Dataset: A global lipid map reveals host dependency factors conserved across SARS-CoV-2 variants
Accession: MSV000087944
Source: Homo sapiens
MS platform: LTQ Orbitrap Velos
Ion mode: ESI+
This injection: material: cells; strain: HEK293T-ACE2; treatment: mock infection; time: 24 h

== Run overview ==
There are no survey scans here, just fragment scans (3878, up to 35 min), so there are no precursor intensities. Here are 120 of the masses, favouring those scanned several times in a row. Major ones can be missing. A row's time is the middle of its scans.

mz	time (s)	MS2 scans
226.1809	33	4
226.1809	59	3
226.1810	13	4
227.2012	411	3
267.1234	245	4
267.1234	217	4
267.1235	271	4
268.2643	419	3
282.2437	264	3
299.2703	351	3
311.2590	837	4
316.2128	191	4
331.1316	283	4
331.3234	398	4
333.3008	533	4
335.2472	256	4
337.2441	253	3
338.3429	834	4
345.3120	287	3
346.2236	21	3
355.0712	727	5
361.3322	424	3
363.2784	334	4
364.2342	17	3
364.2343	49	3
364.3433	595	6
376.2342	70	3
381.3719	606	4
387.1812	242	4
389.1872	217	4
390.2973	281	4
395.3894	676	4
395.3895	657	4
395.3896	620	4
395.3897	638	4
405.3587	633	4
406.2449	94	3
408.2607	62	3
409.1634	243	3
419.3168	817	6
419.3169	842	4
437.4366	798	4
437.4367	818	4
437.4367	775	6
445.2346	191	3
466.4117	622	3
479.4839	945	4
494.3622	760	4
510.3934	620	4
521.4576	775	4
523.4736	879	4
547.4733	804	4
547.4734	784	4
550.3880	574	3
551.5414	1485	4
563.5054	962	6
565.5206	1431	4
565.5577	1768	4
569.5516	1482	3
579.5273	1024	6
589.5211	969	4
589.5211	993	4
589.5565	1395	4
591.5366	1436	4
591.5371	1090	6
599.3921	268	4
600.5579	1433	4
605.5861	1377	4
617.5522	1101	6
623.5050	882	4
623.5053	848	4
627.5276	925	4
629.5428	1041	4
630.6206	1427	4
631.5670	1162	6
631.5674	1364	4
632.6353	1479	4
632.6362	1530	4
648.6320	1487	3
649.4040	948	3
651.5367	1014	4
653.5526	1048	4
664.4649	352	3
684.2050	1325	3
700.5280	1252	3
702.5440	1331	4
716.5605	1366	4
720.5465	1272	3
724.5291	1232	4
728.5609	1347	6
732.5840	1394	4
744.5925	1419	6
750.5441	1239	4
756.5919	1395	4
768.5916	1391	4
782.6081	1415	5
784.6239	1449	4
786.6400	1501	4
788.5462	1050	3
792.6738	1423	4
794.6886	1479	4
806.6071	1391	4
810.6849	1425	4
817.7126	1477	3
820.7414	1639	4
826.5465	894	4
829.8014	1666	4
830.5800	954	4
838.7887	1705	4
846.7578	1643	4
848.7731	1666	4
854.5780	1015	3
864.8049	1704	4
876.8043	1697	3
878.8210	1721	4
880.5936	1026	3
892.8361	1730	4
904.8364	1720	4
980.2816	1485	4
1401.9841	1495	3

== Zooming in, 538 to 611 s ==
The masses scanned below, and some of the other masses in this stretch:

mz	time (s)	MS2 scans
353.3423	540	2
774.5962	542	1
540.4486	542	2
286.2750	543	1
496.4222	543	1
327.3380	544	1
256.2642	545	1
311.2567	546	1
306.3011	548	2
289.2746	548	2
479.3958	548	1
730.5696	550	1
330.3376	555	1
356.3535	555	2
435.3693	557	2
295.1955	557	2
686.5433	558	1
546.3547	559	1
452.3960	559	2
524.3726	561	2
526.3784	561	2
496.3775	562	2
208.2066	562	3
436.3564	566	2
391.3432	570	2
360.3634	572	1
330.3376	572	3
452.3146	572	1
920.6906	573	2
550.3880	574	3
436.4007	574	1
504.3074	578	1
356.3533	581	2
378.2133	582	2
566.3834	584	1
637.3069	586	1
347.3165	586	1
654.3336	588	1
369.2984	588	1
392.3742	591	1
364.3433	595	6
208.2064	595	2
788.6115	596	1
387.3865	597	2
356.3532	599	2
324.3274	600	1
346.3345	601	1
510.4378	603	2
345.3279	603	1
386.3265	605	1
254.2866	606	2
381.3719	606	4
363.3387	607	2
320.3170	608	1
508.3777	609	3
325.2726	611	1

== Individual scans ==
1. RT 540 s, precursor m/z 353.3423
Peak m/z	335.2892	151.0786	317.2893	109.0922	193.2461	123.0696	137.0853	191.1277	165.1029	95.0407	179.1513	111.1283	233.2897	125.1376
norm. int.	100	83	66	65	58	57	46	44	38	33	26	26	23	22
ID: The ion is C23H45O2+. This scan alone may not settle the call. Some main peaks are unassigned, so the spectrum may be mixed.

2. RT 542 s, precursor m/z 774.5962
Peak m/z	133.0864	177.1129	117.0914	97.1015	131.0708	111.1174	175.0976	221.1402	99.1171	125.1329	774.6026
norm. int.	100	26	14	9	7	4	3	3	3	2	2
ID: C39H84NO13+; most likely C39H80O13 as [M+NH4]+. No structure assigned. (p = 0.97).
Peaks:
97.1015 C7H13+
117.0914 C6H13O2+
131.0708 C6H11O3+
133.0864 C6H13O3+
177.1129 C8H17O4+
774.6026 C39H84NO13+ precursor
Candidates for C39H80O13 [M+NH4]+, with the chance of each:
CCCCCCCCCCCCCCCOCCOCCOCCOCCOCCOCCOCCOCCOCCOCCOCCOCCO (0.48)
none of these (0.52)

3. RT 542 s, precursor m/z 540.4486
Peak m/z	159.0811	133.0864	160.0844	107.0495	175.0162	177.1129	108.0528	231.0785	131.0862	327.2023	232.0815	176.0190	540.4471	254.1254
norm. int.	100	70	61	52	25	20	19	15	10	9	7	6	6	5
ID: Tentatively CCCCCCCCCCCCCCOCCOCCOCCOCCOCCOCCOCCO or a related isomer (C28H58O8, [M+NH4]+). (p = 0.51). Likely class: Organooxygen compounds.
Peaks:
107.0495 C7H7O+
131.0862 C10H11+
159.0811 C11H11O+
254.1254 C9H20NO7+
327.2023 C14H31O8+
540.4471 C28H62NO8+ precursor
Candidates for C28H58O8 [M+NH4]+, with the chance of each:
CCCCCCCCCCCCCCOCCOCCOCCOCCOCCOCCOCCO (0.28)
none of these (0.72)

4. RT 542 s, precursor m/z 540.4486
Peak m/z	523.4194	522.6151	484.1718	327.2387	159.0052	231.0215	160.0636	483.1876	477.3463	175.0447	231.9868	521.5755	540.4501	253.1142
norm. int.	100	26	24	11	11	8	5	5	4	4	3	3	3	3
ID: The ion is C28H62NO8+. This scan alone may not settle the call.

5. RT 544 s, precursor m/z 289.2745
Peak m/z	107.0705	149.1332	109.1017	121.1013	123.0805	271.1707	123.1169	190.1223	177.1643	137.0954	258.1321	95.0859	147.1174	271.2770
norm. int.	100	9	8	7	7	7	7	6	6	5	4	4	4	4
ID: C17H37O3+; most likely C17H36O3 as [M+H]+. No structure assigned. (p = 0.81).
Peaks:
107.0705 C4H11O3+ loss of C13H26
109.1017 C8H13+
121.1013 C9H13+
123.1169 C9H15+
149.1332 C11H17+

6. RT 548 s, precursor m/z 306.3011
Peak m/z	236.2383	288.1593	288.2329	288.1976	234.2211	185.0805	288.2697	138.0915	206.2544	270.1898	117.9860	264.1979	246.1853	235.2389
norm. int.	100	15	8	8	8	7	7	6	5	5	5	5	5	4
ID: Tentative composition C17H40NO3+. Another ion of the same compound would help confirm this. (p = 0.87).
Peaks:
236.2383 C16H30N+

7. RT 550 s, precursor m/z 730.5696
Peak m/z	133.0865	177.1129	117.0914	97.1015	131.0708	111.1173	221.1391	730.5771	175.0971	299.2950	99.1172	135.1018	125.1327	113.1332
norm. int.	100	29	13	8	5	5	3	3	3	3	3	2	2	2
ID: C37H80NO12+; most likely C37H76O12 as [M+NH4]+. No structure assigned. (p = 0.93). Likely class: Organooxygen compounds.
Peaks:
97.1015 C7H13+
111.1173 C8H15+
117.0914 C6H13O2+
131.0708 C6H11O3+
133.0865 C6H13O3+
177.1129 C8H17O4+
730.5771 C37H80NO12+ precursor
Candidates for C37H76O12 [M+NH4]+, with the chance of each:
CCCCCCCCCCCCCCCOCCOCCOCCOCCOCCOCCOCCOCCOCCOCCOCCO (0.51)
none of these (0.49)

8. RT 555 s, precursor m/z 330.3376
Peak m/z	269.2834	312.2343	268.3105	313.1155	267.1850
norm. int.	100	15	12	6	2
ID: Tentative composition C20H44NO2+.

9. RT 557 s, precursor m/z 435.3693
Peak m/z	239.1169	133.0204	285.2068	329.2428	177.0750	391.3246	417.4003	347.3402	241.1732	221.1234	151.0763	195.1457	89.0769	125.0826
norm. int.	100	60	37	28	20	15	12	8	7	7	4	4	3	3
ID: The ion is C24H51O6+. This scan alone may not settle the call. Some main peaks are unassigned, so the spectrum may be mixed.

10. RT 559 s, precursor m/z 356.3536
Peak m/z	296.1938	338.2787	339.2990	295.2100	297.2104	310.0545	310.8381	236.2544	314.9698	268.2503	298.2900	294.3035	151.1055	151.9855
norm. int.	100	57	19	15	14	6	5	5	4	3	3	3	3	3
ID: Tentative composition C22H46NO2+. Some main peaks are unassigned, so the spectrum may be mixed.

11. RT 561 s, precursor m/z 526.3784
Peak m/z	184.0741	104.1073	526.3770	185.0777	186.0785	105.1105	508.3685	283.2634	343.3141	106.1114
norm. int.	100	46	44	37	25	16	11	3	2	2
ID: Tentative composition C26H55NO7P+. What was isolated is the M+2 isotope of that ion. (p = 0.78)

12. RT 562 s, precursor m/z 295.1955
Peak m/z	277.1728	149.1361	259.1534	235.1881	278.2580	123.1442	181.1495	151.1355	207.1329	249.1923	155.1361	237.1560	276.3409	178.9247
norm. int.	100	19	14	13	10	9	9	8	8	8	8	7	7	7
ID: Neutral losses: C6H10O4 to 149.1361.

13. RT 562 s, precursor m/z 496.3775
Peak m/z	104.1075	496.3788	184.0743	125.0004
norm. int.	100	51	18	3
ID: Probably LPC O-17:0, C25H54NO6P, as [M+H]+. (p = 0.80).
Peaks:
104.1075 C5H14NO+
184.0743 C5H15NO4P+
496.3788 C25H55NO6P+ precursor

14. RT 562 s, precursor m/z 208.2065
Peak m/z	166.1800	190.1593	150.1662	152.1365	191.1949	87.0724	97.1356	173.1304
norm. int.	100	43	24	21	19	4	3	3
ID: Tentative composition C14H26N+. Some main peaks are unassigned, so the spectrum may be mixed.

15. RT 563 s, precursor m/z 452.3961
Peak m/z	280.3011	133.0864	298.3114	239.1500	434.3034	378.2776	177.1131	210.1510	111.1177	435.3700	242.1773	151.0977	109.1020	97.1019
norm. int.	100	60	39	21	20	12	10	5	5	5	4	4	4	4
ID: Tentative composition C24H54NO6+. Some main peaks are unassigned, so the spectrum may be mixed.

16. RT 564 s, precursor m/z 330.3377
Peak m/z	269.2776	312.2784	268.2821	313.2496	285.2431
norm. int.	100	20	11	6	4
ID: Tentative composition C20H44NO2+. Some main peaks are unassigned, so the spectrum may be mixed.

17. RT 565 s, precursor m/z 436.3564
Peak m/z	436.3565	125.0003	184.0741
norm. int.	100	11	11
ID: C23H51NO4P+; most likely C23H50NO4P as [M+H]+. No structure assigned. (p = 0.82).
Peaks:
125.0003 C2H6O4P+
184.0741 C5H15NO4P+
436.3565 C23H51NO4P+ precursor
Candidates, with the chance of each:
2-[hydroxy(octadecoxy)phosphoryl]oxyethyl-trimethylazanium, CCCCCCCCCCCCCCCCCCOP(=O)([O-])OCC[N+](C)(C)C as [M+H]+ (0.48)
CCCCCCCCCCCCCCCCC(C)OP(=O)(O)OCC[N+](C)(C)C as [M+H]+ (0.05)
none of these (0.47)

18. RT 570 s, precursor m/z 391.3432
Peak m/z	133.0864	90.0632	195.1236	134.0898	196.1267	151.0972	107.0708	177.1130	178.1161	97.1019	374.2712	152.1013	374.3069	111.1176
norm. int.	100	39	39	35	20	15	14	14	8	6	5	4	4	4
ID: Tentatively 2-[2-[2-(2-tetradecoxyethoxy)ethoxy]ethoxy]ethanol, CCCCCCCCCCCCCCOCCOCCOCCOCCO or a related isomer (C22H46O5, [M+H]+). (p = 0.53). Likely class: Organooxygen compounds.
Peaks:
97.1019 C7H13+
107.0708 C4H11O3+
151.0972 C6H15O4+
195.1236 C8H19O5+ loss of C14H28

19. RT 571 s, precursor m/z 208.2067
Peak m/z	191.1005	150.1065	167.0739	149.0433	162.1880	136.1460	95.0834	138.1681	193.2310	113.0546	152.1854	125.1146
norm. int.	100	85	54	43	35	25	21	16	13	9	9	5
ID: Tentative composition C14H26N+. This scan alone may not settle the call. Some main peaks are unassigned, so the spectrum may be mixed.

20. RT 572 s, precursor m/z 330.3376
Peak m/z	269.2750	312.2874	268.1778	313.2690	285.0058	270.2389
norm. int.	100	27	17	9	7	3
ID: Tentative composition C20H44NO2+. Some main peaks are unassigned, so the spectrum may be mixed.

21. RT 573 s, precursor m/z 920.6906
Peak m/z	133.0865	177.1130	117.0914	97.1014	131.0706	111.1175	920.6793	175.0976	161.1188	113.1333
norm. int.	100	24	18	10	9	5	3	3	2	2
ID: C46H98NO16+; most likely C46H94O16 as [M+NH4]+. No structure assigned. (p = 0.80).
Peaks:
97.1014 C7H13+
111.1175 C8H15+
117.0914 C6H13O2+
131.0706 C6H11O3+
133.0865 C6H13O3+
177.1130 C8H17O4+
Candidates for C46H94O16 [M+NH4]+, with the chance of each:
CCCCCCCCCCCCCCCCOCCOCCOCCOCCOCCOCCOCCOCCOCCOCCOCCOCCOCCOCCOCCO (0.45)
none of these (0.55)

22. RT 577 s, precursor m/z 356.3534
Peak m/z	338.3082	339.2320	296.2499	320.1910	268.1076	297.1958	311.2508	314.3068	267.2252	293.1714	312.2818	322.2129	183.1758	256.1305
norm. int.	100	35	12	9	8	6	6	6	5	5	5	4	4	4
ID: Tentative composition C22H46NO2+.

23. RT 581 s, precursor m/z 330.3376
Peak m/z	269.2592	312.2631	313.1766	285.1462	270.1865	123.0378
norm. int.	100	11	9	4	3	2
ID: The ion is C20H44NO2+. This scan alone may not settle the call. Some main peaks are unassigned, so the spectrum may be mixed.

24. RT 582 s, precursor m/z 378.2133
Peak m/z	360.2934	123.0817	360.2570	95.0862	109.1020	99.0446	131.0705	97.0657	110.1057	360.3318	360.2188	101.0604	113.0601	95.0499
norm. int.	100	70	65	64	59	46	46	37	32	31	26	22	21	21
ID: Tentative composition C17H32NO8+. This spectrum alone may not be enough to confirm it.

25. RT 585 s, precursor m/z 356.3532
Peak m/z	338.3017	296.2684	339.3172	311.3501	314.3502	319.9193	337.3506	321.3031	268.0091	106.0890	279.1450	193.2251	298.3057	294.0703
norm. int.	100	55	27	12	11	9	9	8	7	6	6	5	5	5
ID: Tentative composition C22H46NO2+. Some main peaks are unassigned, so the spectrum may be mixed.

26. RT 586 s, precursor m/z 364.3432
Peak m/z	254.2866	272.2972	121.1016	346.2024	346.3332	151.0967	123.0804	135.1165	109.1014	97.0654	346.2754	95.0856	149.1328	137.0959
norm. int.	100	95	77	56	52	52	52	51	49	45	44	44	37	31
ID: Tentative composition C20H46NO4+. (p = 0.59).
Peaks:
95.0856 C7H11+
97.0654 C6H9O+
109.1014 C8H13+
121.1016 C9H13+
123.0804 C8H11O+
135.1165 C10H15+
137.0959 C9H13O+
149.1328 C11H17+
151.0967 C6H15O4+
346.3332 C20H44NO3+ loss of H2O

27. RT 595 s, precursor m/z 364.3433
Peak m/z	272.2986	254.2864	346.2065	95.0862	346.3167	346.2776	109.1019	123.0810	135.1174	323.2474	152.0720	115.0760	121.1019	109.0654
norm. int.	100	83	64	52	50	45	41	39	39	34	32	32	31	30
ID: Tentative composition C20H46NO4+. Another ion of the same compound would help confirm this.

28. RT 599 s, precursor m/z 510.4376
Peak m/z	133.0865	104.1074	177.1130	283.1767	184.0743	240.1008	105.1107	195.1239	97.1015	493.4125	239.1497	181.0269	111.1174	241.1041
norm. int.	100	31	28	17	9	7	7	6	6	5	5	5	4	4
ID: The ion is C27H60NO7+. (p = 1.00). Likely class: Organooxygen compounds.
Peaks:
97.1015 C7H13+
111.1174 C8H15+
195.1239 C8H19O5+
239.1497 C10H23O6+
283.1767 C12H27O7+
493.4125 C27H57O7+ loss of NH3

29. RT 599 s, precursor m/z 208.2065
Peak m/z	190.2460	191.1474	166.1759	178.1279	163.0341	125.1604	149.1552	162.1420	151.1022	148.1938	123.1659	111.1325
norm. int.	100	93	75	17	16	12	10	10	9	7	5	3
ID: Tentative composition C14H26N+. Some main peaks are unassigned, so the spectrum may be mixed.

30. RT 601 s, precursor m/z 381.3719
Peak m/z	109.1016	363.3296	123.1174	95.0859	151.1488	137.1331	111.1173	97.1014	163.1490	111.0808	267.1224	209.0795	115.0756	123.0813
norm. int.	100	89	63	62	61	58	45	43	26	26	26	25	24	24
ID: Small ions: 163.1490 C12H19+, 151.1488 C11H19+, 137.1331 C10H17+, 123.1174 C9H15+, 123.0813 C8H11O+, 111.1173 C8H15+, 111.0808 C7H11O+, 109.1016 C8H13+, 97.1014 C7H13+, 95.0859 C7H11+.

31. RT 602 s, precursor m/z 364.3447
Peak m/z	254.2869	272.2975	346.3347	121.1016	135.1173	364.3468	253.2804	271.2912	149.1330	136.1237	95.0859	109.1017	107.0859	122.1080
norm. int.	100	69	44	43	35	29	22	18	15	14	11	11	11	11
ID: Neutral losses: H2O to 346.3347. Small ions: 149.1330 C11H17+, 135.1173 C10H15+, 121.1016 C9H13+, 109.1017 C8H13+, 107.0859 C8H11+, 95.0859 C7H11+.

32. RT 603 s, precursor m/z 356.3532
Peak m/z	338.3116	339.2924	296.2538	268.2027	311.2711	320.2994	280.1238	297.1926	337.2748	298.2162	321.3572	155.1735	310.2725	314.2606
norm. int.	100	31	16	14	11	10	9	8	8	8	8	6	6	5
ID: Tentative composition C22H46NO2+. Some main peaks are unassigned, so the spectrum may be mixed.

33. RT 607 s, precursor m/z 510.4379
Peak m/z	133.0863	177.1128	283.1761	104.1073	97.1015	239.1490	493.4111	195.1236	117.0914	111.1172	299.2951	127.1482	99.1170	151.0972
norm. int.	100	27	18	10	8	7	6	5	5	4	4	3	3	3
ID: Tentatively CCCCCCCCCCCCCCCOCCOCCOCCOCCOCCOCCO or a related isomer (C27H56O7, [M+NH4]+). (p = 0.53). Likely class: Organooxygen compounds.
Peaks:
97.1015 C7H13+
111.1172 C8H15+
117.0914 C6H13O2+
195.1236 C8H19O5+
239.1490 C10H23O6+
283.1761 C12H27O7+
493.4111 C27H57O7+ loss of NH3
Candidates for C27H56O7 [M+NH4]+, with the chance of each:
CCCCCCCCCCCCCCCOCCOCCOCCOCCOCCOCCO (0.27)
none of these (0.73)

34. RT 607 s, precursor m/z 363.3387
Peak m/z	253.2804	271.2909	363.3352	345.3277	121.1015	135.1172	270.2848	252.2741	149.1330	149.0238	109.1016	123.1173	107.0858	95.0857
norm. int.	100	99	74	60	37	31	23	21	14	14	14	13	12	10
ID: Neutral losses: H2O to 345.3277. Small ions: 149.1330 C11H17+, 135.1172 C10H15+, 123.1173 C9H15+, 121.1015 C9H13+, 109.1016 C8H13+, 107.0858 C8H11+, 95.0857 C7H11+.

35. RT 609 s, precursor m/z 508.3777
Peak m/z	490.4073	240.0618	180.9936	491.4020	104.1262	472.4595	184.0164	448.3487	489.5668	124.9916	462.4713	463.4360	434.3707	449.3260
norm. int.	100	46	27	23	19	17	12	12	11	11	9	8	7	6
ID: Tentative composition C26H55NO6P+. This scan alone may not settle the call. Some main peaks are unassigned, so the spectrum may be mixed.

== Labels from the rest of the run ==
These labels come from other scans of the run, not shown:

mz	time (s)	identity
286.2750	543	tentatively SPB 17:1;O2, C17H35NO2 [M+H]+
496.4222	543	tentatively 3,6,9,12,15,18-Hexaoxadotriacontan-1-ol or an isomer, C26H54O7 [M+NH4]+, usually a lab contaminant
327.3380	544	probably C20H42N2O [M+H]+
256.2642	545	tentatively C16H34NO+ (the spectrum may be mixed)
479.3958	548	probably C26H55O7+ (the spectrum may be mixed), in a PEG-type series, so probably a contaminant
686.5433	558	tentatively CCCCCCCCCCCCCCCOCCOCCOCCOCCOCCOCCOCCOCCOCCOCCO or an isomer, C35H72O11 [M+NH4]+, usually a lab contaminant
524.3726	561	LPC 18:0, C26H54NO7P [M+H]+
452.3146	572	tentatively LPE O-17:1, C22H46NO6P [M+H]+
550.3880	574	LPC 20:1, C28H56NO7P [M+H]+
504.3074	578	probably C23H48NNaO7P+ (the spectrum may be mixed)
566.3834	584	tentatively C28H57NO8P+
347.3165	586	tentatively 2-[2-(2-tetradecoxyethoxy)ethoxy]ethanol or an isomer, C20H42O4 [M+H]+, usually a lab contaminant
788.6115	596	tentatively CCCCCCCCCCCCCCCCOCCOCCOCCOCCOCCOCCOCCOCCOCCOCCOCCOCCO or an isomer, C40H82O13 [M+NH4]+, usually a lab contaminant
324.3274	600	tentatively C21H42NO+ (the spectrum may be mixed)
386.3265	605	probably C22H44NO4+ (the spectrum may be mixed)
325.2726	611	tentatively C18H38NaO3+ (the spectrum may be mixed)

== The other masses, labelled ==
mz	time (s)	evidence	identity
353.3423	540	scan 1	probably C23H45O2+ (the spectrum may be mixed)
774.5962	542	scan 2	probably C39H80O13 [M+NH4]+
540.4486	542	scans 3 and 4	tentatively CCCCCCCCCCCCCCOCCOCCOCCOCCOCCOCCOCCO or an isomer, C28H58O8 [M+NH4]+, usually a lab contaminant
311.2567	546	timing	probably [M+Na]+ of the molecule that gives 289.2746 (C17H36O3), in a PEG-type series, so probably a contaminant
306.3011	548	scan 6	tentatively C17H40NO3+
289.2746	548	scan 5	probably C17H36O3 [M+H]+, in a PEG-type series, so probably a contaminant
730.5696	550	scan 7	probably C37H76O12 [M+NH4]+
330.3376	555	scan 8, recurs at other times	tentatively C20H44NO2+ (perhaps background, or a peak's tail)
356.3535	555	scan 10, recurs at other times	tentatively C22H46NO2+ (the spectrum may be mixed) (perhaps background, or a peak's tail)
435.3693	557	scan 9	probably C24H51O6+ (the spectrum may be mixed), in a PEG-type series, so probably a contaminant
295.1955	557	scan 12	unassigned
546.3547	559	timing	probably [M+Na]+ of the molecule that gives 524.3726 (LPC 18:0)
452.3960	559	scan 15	tentatively C24H54NO6+ (the spectrum may be mixed)
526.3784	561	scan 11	perhaps an isotope peak of C26H55NO7P+
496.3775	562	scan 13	likely LPC O-17:0, C25H54NO6P [M+H]+
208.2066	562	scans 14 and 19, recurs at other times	tentatively C14H26N+ (the spectrum may be mixed) (perhaps background, or a peak's tail)
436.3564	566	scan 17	probably C23H50NO4P [M+H]+
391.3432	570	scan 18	tentatively 2-[2-[2-(2-tetradecoxyethoxy)ethoxy]ethoxy]ethanol or an isomer, C22H46O5 [M+H]+, usually a lab contaminant
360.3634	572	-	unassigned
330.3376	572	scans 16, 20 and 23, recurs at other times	tentatively C20H44NO2+ (the spectrum may be mixed) (perhaps background, or a peak's tail)
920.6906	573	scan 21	probably C46H94O16 [M+NH4]+
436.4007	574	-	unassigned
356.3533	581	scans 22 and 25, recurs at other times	tentatively C22H46NO2+ (perhaps background, or a peak's tail)
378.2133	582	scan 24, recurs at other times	tentatively C17H32NO8+ (perhaps background, or a peak's tail)
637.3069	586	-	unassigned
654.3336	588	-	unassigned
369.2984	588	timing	probably [M+Na]+ of the molecule that gives 347.3165 (tentatively 2-[2-(2-tetradecoxyethoxy)ethoxy]ethanol or an isomer), usually a lab contaminant
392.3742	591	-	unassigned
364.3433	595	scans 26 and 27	tentatively C20H46NO4+
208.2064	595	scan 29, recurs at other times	tentatively C14H26N+ (the spectrum may be mixed) (perhaps background, or a peak's tail)
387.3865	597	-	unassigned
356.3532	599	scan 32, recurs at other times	tentatively C22H46NO2+ (the spectrum may be mixed) (perhaps background, or a peak's tail)
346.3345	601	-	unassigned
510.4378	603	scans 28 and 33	tentatively CCCCCCCCCCCCCCCOCCOCCOCCOCCOCCOCCO or an isomer, C27H56O7 [M+NH4]+, usually a lab contaminant
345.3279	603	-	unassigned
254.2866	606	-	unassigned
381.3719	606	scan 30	unassigned
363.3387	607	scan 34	unassigned
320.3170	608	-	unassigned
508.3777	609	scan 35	tentatively C26H55NO6P+ (the spectrum may be mixed)

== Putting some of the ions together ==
- At 548 s, 2 masses probably come from one molecule, C17H36O3, in a PEG-type series, so probably a contaminant: 289.2746 [M+H]+ and 311.2567 [M+Na]+.
- At 561 s, 2 masses probably come from one molecule, LPC 18:0 (C26H54NO7P): 524.3726 [M+H]+ and 546.3547 [M+Na]+.
- At 586 s, 2 masses probably come from one molecule, tentatively 2-[2-(2-tetradecoxyethoxy)ethoxy]ethanol or an isomer (C20H42O4), usually a lab contaminant: 347.3165 [M+H]+ and 369.2984 [M+Na]+.